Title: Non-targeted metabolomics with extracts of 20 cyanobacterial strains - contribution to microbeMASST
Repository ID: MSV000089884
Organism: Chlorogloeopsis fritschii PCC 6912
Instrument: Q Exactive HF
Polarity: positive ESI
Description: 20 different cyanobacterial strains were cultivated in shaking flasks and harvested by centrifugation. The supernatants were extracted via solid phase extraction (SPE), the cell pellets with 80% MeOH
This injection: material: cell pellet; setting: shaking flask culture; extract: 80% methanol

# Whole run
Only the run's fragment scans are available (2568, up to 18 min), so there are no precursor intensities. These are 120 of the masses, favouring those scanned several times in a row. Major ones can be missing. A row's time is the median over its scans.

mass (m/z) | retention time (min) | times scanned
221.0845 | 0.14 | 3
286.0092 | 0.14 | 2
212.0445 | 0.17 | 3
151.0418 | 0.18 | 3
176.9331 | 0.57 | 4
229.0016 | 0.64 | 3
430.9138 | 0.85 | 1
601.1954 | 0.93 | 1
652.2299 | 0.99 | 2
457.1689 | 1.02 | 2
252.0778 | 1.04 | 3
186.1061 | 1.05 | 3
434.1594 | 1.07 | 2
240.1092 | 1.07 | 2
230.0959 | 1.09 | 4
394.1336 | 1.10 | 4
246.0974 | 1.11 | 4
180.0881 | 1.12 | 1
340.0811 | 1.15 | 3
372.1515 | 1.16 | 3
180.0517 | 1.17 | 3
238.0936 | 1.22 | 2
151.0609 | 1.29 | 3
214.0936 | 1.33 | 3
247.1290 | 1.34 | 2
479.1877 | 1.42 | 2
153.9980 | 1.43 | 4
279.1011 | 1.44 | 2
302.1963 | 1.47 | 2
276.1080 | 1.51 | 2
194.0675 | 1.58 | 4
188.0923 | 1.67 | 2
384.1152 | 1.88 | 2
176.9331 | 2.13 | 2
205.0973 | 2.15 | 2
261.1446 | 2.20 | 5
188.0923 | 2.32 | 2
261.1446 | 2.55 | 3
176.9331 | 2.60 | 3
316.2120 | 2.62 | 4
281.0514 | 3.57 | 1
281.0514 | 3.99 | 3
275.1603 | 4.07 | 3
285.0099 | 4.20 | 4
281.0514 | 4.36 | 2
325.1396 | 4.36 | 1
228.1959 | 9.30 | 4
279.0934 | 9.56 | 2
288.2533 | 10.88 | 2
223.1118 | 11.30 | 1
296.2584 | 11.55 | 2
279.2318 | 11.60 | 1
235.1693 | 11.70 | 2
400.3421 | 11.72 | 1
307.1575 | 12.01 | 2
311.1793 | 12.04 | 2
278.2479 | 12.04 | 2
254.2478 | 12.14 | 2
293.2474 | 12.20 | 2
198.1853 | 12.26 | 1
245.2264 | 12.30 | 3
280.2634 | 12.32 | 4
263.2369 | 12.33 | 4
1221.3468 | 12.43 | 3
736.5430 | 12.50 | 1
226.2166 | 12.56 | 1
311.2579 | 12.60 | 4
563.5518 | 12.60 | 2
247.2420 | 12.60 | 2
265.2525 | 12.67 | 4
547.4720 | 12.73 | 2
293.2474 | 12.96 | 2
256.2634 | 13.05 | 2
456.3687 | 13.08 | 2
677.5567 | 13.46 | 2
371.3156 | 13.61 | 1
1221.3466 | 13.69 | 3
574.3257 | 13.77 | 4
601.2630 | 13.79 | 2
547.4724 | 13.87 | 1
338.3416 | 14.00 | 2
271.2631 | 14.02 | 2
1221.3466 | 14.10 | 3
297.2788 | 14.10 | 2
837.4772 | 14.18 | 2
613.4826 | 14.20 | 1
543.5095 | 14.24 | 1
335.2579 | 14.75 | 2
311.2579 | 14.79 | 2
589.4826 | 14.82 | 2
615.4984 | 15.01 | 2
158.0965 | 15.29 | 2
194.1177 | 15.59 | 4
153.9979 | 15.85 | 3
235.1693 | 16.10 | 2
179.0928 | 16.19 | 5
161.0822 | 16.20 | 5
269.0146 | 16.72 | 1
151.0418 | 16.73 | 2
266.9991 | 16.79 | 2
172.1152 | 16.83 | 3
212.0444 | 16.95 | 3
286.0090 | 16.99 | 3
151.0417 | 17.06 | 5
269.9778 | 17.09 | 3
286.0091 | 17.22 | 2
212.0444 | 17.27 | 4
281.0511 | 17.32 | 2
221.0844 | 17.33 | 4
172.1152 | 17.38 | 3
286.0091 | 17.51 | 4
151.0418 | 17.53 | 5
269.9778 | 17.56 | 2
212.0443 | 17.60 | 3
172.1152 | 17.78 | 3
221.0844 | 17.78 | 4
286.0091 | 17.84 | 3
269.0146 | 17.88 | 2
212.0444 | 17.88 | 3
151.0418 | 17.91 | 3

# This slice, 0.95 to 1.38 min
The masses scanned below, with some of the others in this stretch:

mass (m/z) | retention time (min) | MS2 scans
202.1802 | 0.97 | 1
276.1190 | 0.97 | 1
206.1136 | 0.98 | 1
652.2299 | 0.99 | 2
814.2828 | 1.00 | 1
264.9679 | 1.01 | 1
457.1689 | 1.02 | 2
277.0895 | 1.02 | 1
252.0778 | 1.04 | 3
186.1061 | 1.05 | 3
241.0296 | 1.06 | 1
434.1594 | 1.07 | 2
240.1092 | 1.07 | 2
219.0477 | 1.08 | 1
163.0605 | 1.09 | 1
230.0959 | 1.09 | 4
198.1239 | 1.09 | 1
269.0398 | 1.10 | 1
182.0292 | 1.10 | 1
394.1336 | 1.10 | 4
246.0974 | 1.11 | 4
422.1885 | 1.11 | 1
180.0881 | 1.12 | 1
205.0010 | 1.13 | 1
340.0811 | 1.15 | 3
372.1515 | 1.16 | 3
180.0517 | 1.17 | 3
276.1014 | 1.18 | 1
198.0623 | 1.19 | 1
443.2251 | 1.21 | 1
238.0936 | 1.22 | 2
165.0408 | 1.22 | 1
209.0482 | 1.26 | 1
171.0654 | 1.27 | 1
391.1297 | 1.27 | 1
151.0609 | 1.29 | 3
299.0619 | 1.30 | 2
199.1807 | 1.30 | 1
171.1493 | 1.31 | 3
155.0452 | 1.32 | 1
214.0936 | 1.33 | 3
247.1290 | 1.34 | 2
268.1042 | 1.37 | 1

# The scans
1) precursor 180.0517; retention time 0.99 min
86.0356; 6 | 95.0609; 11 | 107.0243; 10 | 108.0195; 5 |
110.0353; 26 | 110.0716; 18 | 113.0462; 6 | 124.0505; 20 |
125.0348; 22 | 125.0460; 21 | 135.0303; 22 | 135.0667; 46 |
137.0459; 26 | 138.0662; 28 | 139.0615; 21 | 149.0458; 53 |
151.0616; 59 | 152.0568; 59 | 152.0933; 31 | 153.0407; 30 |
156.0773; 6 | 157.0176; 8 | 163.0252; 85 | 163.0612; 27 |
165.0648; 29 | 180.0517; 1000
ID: [M+H]+ of C6H5N5O2; a weak lead is Xanthopterin, Nc1nc(O)c2[nH]c(=O)cnc2n1 or something close to it.

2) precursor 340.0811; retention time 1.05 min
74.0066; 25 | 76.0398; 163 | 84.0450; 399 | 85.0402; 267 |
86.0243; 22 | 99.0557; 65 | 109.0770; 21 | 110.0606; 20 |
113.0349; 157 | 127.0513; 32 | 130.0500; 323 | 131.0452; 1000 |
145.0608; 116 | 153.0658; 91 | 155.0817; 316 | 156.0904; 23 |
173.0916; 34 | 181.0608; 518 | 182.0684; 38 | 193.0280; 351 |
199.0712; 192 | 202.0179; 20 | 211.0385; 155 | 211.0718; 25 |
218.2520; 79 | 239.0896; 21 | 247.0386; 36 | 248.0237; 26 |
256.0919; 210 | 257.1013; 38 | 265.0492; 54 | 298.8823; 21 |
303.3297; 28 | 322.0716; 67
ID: Likely NC(CCC(=O)NC(CS(=O)O)C(=O)NCC(=O)O)C(=O)O or a close isomer (C10H17N3O8S, [M+H]+).
Peak formulas, by exact mass:
  76.0398 C2H6NO2+
  84.0450 C4H6NO+
  85.0402 C3H5N2O+
  99.0557 C4H7N2O+
  113.0349 C4H5N2O2+
  130.0500 C5H8NO3+
  131.0452 C4H7N2O3+
  145.0608 C5H9N2O3+
  153.0658 C7H9N2O2+
  155.0817 C7H11N2O2+
  181.0608 C8H9N2O3+
  193.0280 C5H9N2O4S+
  199.0712 C8H11N2O4+
  211.0385 C5H11N2O5S+
  265.0492 C8H13N2O6S+ (loss of C2H5NO2)
  322.0716 C10H16N3O7S+ (loss of H2O)

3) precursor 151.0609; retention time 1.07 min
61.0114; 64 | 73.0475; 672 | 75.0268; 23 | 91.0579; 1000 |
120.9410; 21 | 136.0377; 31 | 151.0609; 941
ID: Tentative composition C6H15S2+.
Peak formulas, by exact mass:
  61.0114 C2H5S+ (loss of C4H10S)
  91.0579 C4H11S+ (loss of C2H4S)
  151.0609 C6H15S2+ (precursor)
Candidates for C6H15S2 [M]+, with the chance of each:
  CC[S+](CC)CCS (in silico) 20%
  not listed 80%

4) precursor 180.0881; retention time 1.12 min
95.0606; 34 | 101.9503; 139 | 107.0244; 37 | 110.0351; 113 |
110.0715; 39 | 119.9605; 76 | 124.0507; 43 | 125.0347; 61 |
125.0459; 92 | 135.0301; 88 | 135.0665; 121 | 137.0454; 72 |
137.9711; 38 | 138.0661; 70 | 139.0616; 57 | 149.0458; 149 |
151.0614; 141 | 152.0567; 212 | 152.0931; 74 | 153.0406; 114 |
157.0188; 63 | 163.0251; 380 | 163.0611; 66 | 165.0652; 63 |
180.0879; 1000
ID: Tentative composition C7H10N5O+. May be an in-source fragment.
Peak formulas, by exact mass:
  95.0606 C5H7N2+ (loss of C2H3N3O)
  107.0244 C5H3N2O+ (loss of C2H7N3)
  110.0351 C4H4N3O+ (loss of C3H6N2)
  110.0715 C5H8N3+ (loss of C2H2N2O)
  124.0507 C5H6N3O+ (loss of C2H4N2)
  125.0459 C4H5N4O+ (loss of C3H5N)
  135.0301 C5H3N4O+ (loss of C2H7N)
  135.0665 C6H7N4+ (loss of CH3NO)
  137.0454 C5H5N4O+ (loss of C2H5N)
  138.0661 C6H8N3O+ (loss of CH2N2)
  139.0616 C5H7N4O+ (loss of C2H3N)
  149.0458 C6H5N4O+ (loss of CH5N)
  151.0614 C6H7N4O+ (loss of CH3N)
  152.0567 C5H6N5O+ (loss of C2H4)
  152.0931 C6H10N5+ (loss of CO)
  163.0611 C7H7N4O+ (loss of NH3)
  165.0652 C6H7N5O+•
  180.0879 C7H10N5O+ (precursor)

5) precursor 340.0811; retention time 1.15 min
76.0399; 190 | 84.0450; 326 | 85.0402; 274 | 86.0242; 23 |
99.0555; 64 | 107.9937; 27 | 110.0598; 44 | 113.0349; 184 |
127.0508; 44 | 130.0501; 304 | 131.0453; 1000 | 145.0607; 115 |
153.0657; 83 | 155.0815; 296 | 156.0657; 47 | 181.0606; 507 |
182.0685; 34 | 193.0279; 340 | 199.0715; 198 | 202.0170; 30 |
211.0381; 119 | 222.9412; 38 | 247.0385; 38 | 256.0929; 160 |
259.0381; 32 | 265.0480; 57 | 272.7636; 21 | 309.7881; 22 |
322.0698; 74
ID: Likely NC(CCC(=O)NC(CS(=O)O)C(=O)NCC(=O)O)C(=O)O or a close isomer (C10H17N3O8S, [M+H]+). Likely class: Carboxylic acids and derivatives.
Peak formulas, by exact mass:
  76.0399 C2H6NO2+
  84.0450 C4H6NO+
  85.0402 C3H5N2O+
  99.0555 C4H7N2O+
  110.0598 C6H8NO+
  113.0349 C4H5N2O2+
  127.0508 C5H7N2O2+
  130.0501 C5H8NO3+
  131.0453 C4H7N2O3+
  145.0607 C5H9N2O3+
  153.0657 C7H9N2O2+
  155.0815 C7H11N2O2+
  156.0657 C7H10NO3+
  181.0606 C8H9N2O3+
  193.0279 C5H9N2O4S+
  199.0715 C8H11N2O4+
  211.0381 C5H11N2O5S+
  256.0929 C10H14N3O5+

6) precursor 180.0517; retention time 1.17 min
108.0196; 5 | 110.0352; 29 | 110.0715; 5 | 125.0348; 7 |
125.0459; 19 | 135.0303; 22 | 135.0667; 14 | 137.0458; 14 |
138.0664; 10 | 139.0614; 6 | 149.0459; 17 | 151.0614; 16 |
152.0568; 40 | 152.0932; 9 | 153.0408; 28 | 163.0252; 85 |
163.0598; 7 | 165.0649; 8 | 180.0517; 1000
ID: C6H5N5O2, [M+H]+: Xanthopterin or an isomer (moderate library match). N=c1nc(O)c2[nH]c(=O)cnc2[nH]1.
Peak formulas, by exact mass:
  108.0196 C4H2N3O+ (loss of C2H4N2O)
  110.0352 C4H4N3O+ (loss of C2H2N2O)
  125.0459 C4H5N4O+ (loss of C2HNO)
  135.0303 C5H3N4O+ (loss of CH3NO)
  152.0568 C5H6N5O+ (loss of CO)
  153.0408 C5H5N4O2+ (loss of HCN)
  180.0517 C6H6N5O2+ (precursor)

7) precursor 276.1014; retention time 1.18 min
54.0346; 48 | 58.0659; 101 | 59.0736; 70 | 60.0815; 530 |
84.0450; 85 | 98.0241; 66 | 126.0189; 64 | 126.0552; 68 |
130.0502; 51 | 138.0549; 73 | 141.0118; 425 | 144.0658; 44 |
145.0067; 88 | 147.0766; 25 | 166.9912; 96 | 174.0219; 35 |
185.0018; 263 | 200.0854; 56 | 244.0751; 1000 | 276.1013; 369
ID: Neutral losses: CH4O to 244.0751. Formula candidates: C10H18N3O4S+ 0.60. Top candidate: [M+H]+ of C10H17N3O4S. Assuming C10H18N3O4S+: peaks explained: 244.0751 C9H14N3O3S+, 200.0854 C8H14N3OS+, 145.0067 C4H5N2O2S+, 144.0658 C6H10NO3+, 141.0118 C5H5N2OS+, 138.0549 C7H8NO2+, 130.0502 C5H8NO3+, 126.0552 C6H8NO2+, 126.0189 C5H4NO3+, 98.0241 C4H4NO2+, 84.0450 C4H6NO+, 60.0815 C3H10N+, 58.0659 C3H8N+, 54.0346 C3H4N+.

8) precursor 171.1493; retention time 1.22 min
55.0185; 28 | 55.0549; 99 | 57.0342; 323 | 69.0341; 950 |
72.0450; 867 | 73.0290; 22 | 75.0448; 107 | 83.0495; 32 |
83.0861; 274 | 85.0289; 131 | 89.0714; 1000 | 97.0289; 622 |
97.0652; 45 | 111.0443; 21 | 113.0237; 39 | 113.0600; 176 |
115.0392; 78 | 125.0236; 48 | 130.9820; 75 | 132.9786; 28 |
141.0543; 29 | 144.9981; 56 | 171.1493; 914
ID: C9H19N2O+; most likely C9H18N2O as [M+H]+. No structure assigned.
Peak formulas, by exact mass:
  55.0549 C4H7+
  57.0342 C3H5O+
  69.0341 C4H5O+
  72.0450 C3H6NO+ (loss of C6H13N)
  83.0861 C6H11+ (loss of C3H8N2O)
  89.0714 C3H9N2O+ (loss of C6H10)
  97.0652 C6H9O+ (loss of C3H10N2)
  171.1493 C9H19N2O+ (precursor)

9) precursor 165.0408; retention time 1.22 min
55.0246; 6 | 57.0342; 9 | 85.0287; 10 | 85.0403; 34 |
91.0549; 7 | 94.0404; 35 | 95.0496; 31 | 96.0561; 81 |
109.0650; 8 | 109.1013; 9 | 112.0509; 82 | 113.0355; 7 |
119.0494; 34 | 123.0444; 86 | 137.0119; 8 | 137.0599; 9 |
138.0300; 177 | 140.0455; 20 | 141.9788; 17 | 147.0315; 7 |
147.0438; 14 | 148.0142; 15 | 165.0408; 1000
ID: Lumazine, O=c1[nH]c(=O)c2nccnc2[nH]1; C6H4N4O2, [M+H]+. No standard was run.

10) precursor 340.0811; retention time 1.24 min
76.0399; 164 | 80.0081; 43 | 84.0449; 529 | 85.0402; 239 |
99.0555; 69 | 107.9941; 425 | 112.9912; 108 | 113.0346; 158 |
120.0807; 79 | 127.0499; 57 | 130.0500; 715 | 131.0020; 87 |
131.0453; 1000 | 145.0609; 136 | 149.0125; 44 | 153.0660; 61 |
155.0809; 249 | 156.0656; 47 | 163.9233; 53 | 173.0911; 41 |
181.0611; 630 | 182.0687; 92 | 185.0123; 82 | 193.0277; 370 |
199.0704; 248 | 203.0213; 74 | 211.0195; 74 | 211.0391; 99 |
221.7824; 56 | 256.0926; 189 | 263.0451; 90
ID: Likely NC(CCC(=O)NC(CS(=O)O)C(=O)NCC(=O)O)C(=O)O or a close isomer (C10H17N3O8S, [M+H]+). Likely class: Carboxylic acids and derivatives.
Peak formulas, by exact mass:
  76.0399 C2H6NO2+
  84.0449 C4H6NO+
  85.0402 C3H5N2O+
  99.0555 C4H7N2O+
  112.9912 CH5O4S+
  113.0346 C4H5N2O2+
  120.0807 C8H10N+
  127.0499 C5H7N2O2+
  130.0500 C5H8NO3+
  131.0453 C4H7N2O3+
  145.0609 C5H9N2O3+
  153.0660 C7H9N2O2+
  156.0656 C7H10NO3+
  181.0611 C8H9N2O3+
  185.0123 C4H9O6S+
  193.0277 C5H9N2O4S+
  211.0195 C4H7N2O8+
  211.0391 C5H11N2O5S+
  256.0926 C10H14N3O5+

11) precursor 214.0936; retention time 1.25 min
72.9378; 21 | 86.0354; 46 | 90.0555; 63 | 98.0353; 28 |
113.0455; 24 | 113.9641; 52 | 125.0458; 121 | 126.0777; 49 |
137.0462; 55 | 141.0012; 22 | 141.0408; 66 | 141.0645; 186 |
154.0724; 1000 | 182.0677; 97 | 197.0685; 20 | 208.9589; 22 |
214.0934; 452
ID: C7H12N5O3+; most likely C7H11N5O3 as [M+H]+. No structure assigned.
Peak formulas, by exact mass:
  90.0555 C3H8NO2+
  125.0458 C4H5N4O+ (loss of C3H7NO2)
  137.0462 C5H5N4O+ (loss of C2H7NO2)
  141.0408 C4H5N4O2+ (loss of C3H7NO)
  154.0724 C5H8N5O+ (loss of C2H4O2)
  182.0677 C6H8N5O2+ (loss of CH4O)
  214.0934 C7H12N5O3+ (precursor)
Candidates for C7H11N5O3 [M+H]+, with the chance of each:
  COC(=O)CNc1nc(N)[nH]c(=O)c1N (in silico) 18%
  not listed 82%

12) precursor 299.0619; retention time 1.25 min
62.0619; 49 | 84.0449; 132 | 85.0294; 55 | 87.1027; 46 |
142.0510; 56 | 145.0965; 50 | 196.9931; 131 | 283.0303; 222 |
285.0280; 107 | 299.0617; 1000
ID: Small ions: 84.0449 C4H6NO+. Often a marker: 84.0449 (glutamate or glutamine fragment); isomers are possible. Formula candidates: C12H16N2O3PS+ 0.09.

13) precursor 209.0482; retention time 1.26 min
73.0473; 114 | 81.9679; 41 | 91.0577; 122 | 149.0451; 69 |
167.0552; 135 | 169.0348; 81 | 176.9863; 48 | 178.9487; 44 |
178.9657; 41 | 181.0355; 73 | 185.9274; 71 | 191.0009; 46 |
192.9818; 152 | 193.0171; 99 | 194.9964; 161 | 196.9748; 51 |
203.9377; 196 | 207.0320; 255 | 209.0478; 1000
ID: Reads as siloxane background ion. This scan alone may not settle the call.

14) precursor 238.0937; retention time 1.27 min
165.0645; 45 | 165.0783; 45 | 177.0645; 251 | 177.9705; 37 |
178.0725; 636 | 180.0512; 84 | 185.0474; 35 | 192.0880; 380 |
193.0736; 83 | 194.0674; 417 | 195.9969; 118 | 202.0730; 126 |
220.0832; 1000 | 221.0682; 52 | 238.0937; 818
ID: C9H11N5O3, seen as [M+H]+. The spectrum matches Biopterin, C(O)(c1cnc2[nH]c(N)nc(=O)c2n1)C(C)O (MSI level 2).
Peak formulas, by exact mass:
  177.0645 C7H7N5O+•
  178.0725 C7H8N5O+ (loss of C2H4O2)
  192.0880 C8H10N5O+ (loss of CH2O2)
  194.0674 C7H8N5O2+ (loss of C2H4O)
  202.0730 C9H8N5O+ (loss of 2 H2O)
  220.0832 C9H10N5O2+ (loss of H2O)
  221.0682 C9H9N4O3+ (loss of NH3)
  238.0937 C9H12N5O3+ (precursor)

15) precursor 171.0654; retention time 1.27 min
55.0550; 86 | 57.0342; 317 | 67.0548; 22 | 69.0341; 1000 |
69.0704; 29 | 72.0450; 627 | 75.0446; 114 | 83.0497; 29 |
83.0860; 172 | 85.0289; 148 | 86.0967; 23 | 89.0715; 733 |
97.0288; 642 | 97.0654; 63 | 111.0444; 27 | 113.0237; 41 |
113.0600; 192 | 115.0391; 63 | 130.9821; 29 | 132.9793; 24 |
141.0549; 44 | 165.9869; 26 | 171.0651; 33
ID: Tentative composition C8H11O4+.
Peak formulas, by exact mass:
  55.0550 C4H7+
  57.0342 C3H5O+
  69.0341 C4H5O+
  75.0446 C3H7O2+ (loss of C5H4O2)
  83.0860 C6H11+ (loss of C2O4)
  85.0289 C4H5O2+ (loss of C4H6O2)
  97.0288 C5H5O2+ (loss of C3H6O2)
  97.0654 C6H9O+ (loss of C2H2O3)
  113.0237 C5H5O3+ (loss of C3H6O)
  113.0600 C6H9O2+ (loss of C2H2O2)
  115.0391 C5H7O3+ (loss of C3H4O)
  141.0549 C7H9O3+ (loss of CH2O)
  171.0651 C8H11O4+ (precursor)

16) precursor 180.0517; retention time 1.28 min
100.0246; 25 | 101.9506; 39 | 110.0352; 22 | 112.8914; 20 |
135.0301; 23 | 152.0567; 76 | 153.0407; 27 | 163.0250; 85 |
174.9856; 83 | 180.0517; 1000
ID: [M+H]+ of C6H5N5O2; a weak lead is Xanthopterin, Nc1nc(O)c2[nH]c(=O)cnc2n1 or something close to it.
Peak formulas, by exact mass:
  110.0352 C4H4N3O+ (loss of C2H2N2O)
  135.0301 C5H3N4O+ (loss of CH3NO)
  152.0567 C5H6N5O+ (loss of CO)
  153.0407 C5H5N4O2+ (loss of HCN)
  180.0517 C6H6N5O2+ (precursor)
Candidates for C6H5N5O2 [M+H]+, with the chance of each:
  Xanthopterin, Nc1nc(O)c2[nH]c(=O)cnc2n1 45%
  Isoxanthopterin, N=c1nc(O)c2ncc(O)nc2[nH]1 28%
  4-amino-3,8-dihydropteridine-2,7-dione, Nc1[nH]c(=O)nc2[nH]c(=O)cnc12 4%
  not listed 23%

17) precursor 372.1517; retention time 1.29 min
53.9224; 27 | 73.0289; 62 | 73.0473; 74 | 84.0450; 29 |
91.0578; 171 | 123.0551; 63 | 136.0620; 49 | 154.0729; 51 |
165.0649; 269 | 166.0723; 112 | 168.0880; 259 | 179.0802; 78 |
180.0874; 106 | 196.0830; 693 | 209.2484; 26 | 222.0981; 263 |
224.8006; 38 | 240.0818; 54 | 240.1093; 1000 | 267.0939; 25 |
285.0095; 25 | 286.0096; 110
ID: C14H22N5O7+; most likely C14H21N5O7 as [M+H]+. No structure assigned.
Peak formulas, by exact mass:
  73.0289 C3H5O2+
  123.0551 C6H7N2O+
  136.0620 C5H6N5+
  154.0729 C5H8N5O+
  165.0649 C6H7N5O+•
  180.0874 C6H14NO5+
  222.0981 C8H16NO6+
  240.1093 C9H14N5O3+

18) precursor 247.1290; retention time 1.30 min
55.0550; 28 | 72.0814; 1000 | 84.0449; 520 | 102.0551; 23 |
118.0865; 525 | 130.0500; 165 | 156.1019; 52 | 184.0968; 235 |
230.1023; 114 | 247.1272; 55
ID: [M+H]+ of C10H18N2O5, probably gamma-glutamylvaline, CC(C)C(NC(=O)CCC(N)C(=O)O)C(=O)O. Likely class: Carboxylic acids and derivatives.
Peak formulas, by exact mass:
  72.0814 C4H10N+ valine immonium
  84.0449 C4H6NO+
  118.0865 C5H12NO2+ from *NC(C(=O)O)C(C)C
  130.0500 C5H8NO3+ from *C(=O)CCC(N)C(=O)O
  156.1019 C8H14NO2+ (loss of C2H5NO3)
  184.0968 C9H14NO3+ (loss of CH5NO2)
  230.1023 C10H16NO5+ (loss of NH3)
  247.1272 C10H19N2O5+ (precursor)
Candidates for C10H18N2O5 [M+H]+, with the chance of each:
  gamma-glutamylvaline, CC(C)C(NC(=O)CCC(N)C(=O)O)C(=O)O 71%
  2-amino-5-[[(1S)-1-carboxybutyl]amino]-5-oxopentanoic acid, CCCC(NC(=O)CCC(N)C(=O)O)C(=O)O 4%
  not listed 25%

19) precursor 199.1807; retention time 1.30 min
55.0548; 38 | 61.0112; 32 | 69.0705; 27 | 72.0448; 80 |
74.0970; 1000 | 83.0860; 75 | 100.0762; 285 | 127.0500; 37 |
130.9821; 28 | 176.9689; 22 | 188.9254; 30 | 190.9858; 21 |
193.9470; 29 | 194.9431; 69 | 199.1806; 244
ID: C11H23N2O+; most likely C11H22N2O as [M+H]+. No structure assigned. Likely class: Organic carbonic acids and derivatives.
Peak formulas, by exact mass:
  72.0448 C3H6NO+
  74.0970 C4H12N+
  83.0860 C6H11+
  100.0762 C5H10NO+ (loss of C6H13N)
  199.1806 C11H23N2O+ (precursor)
Candidates for C11H22N2O [M+H]+, with the chance of each:
  3-cyclohexyl-1,1-diethylurea, CCN(CC)C(=O)NC1CCCCC1 20%
  not listed 80%

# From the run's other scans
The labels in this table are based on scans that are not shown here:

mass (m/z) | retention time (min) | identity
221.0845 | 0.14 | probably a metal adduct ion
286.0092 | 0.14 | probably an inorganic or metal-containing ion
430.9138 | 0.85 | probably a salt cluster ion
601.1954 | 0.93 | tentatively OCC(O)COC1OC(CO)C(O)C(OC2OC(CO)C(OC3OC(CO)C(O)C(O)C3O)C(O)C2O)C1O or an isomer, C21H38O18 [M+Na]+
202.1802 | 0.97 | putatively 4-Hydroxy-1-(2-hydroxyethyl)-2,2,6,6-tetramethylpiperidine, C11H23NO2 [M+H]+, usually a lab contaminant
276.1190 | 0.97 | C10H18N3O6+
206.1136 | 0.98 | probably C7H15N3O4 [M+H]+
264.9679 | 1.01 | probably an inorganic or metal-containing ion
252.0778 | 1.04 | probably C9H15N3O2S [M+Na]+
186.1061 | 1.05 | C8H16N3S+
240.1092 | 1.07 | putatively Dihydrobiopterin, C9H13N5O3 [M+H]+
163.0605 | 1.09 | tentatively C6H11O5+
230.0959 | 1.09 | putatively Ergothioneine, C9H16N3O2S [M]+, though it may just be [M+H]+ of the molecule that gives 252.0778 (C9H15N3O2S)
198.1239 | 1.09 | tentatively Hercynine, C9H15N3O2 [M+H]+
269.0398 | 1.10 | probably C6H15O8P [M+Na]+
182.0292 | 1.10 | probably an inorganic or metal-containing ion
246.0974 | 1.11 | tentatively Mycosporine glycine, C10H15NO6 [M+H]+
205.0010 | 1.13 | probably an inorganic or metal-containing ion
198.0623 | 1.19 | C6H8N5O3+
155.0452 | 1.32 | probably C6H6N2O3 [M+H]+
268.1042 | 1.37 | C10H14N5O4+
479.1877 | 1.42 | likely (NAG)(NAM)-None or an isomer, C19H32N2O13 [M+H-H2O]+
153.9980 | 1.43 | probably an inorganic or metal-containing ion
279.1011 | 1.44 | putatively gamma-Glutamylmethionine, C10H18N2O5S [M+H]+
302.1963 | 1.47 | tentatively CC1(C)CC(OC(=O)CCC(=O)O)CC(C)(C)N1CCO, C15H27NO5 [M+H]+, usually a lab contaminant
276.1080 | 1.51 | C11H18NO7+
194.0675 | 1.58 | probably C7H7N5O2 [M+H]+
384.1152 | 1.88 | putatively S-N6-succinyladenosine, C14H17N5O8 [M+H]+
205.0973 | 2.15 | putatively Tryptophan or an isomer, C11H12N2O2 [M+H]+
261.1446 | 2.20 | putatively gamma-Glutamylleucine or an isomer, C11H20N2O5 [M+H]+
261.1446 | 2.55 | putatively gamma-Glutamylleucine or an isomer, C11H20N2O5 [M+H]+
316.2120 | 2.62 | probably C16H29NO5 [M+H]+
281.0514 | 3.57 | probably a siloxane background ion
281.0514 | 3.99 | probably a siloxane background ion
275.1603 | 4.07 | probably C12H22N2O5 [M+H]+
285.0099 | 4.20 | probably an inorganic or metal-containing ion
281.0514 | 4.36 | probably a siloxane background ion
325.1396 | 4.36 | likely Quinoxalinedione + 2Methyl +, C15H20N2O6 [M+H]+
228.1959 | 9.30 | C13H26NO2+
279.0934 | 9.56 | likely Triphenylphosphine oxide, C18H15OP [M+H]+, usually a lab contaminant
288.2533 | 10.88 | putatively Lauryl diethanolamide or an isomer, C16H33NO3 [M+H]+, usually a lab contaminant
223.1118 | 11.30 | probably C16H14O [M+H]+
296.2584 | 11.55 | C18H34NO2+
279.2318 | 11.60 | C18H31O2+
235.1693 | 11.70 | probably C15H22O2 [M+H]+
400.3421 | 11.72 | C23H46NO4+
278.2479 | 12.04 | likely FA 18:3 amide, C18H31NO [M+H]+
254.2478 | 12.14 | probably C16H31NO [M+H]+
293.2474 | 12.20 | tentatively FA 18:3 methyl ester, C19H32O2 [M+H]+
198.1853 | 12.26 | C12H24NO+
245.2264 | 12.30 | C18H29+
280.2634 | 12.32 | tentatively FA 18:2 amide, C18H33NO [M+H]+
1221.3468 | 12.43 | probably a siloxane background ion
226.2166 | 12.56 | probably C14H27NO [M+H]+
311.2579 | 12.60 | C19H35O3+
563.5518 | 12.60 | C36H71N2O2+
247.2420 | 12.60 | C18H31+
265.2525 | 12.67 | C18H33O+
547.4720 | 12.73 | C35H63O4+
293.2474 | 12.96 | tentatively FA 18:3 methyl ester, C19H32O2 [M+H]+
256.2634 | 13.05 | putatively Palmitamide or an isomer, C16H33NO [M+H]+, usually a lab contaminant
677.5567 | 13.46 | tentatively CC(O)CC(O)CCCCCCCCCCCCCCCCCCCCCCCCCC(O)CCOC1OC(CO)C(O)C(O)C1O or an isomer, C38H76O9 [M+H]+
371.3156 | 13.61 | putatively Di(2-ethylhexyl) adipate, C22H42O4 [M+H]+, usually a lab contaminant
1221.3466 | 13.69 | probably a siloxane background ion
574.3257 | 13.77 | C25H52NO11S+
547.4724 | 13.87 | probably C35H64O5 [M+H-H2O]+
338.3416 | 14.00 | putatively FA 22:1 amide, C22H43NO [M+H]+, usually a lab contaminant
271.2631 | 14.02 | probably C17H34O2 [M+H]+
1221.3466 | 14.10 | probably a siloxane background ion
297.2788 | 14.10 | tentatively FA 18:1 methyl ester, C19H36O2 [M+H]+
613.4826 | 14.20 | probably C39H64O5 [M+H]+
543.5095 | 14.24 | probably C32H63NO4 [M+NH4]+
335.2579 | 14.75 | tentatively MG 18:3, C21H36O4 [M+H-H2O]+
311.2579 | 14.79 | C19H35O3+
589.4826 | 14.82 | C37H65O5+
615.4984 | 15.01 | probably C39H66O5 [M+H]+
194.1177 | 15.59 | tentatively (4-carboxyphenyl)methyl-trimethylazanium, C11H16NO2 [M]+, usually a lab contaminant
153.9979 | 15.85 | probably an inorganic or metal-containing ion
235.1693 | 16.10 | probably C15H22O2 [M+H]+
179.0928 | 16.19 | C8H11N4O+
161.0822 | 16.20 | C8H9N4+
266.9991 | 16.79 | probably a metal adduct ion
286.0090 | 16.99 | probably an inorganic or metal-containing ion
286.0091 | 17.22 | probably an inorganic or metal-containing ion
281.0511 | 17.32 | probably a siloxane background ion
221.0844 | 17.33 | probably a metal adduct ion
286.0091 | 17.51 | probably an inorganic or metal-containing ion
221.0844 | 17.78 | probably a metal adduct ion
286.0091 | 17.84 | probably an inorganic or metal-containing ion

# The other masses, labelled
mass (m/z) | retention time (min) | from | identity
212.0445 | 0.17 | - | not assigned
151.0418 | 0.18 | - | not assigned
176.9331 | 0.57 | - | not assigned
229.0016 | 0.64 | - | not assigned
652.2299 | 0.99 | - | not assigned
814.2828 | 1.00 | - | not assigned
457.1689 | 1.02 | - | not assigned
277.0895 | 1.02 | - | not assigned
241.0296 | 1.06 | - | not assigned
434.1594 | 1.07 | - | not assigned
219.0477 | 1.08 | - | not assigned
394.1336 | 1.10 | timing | probably [M+Na]+ of the molecule that gives 372.1515 (C14H21N5O7)
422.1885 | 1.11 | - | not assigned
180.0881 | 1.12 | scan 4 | tentatively C7H10N5O+
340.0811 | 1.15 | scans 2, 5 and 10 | likely NC(CCC(=O)NC(CS(=O)O)C(=O)NCC(=O)O)C(=O)O or an isomer, C10H17N3O8S [M+H]+
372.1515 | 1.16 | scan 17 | probably C14H21N5O7 [M+H]+
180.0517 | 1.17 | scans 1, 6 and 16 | tentatively Xanthopterin or an isomer, C6H5N5O2 [M+H]+
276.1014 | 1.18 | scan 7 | not assigned
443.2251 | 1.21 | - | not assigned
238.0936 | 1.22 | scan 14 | putatively Biopterin, C9H11N5O3 [M+H]+
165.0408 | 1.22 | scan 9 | likely Lumazine, C6H4N4O2 [M+H]+
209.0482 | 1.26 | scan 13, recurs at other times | probably a siloxane background ion (perhaps background, or a peak's tail)
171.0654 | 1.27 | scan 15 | tentatively C8H11O4+
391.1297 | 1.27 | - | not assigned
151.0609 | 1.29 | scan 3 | tentatively C6H15S2+
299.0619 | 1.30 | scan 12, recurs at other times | not assigned (perhaps background, or a peak's tail)
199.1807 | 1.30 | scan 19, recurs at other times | probably C11H22N2O [M+H]+ (perhaps background, or a peak's tail)
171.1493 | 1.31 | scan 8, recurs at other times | probably C9H18N2O [M+H]+ (perhaps background, or a peak's tail)
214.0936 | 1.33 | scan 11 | probably C7H11N5O3 [M+H]+
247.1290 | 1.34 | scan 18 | likely gamma-glutamylvaline, C10H18N2O5 [M+H]+
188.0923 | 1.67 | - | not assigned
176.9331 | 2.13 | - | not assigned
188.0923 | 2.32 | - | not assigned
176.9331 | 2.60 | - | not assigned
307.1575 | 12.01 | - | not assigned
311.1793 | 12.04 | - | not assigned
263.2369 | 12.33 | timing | probably [M+H-NH3]+ of the molecule that gives 280.2634 (tentatively FA 18:2 amide)
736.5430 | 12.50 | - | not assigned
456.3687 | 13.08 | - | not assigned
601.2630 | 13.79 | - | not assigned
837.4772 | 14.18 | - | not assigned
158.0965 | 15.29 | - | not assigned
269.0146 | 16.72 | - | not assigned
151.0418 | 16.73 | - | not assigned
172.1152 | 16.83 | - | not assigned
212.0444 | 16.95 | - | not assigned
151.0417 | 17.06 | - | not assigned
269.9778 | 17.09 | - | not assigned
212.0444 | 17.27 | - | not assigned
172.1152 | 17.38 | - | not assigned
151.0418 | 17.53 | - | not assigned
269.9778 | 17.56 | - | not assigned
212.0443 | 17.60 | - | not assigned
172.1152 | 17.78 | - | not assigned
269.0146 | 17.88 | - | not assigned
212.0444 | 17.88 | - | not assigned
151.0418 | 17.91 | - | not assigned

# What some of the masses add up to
- At 1.16 min, 2 masses probably come from one molecule, C14H21N5O7: 372.1515 [M+H]+ and 394.1336 [M+Na]+.
- At 12.32 min, 2 masses probably come from one molecule, tentatively FA 18:2 amide (C18H33NO): 280.2634 [M+H]+ and 263.2369 [M+H-NH3]+.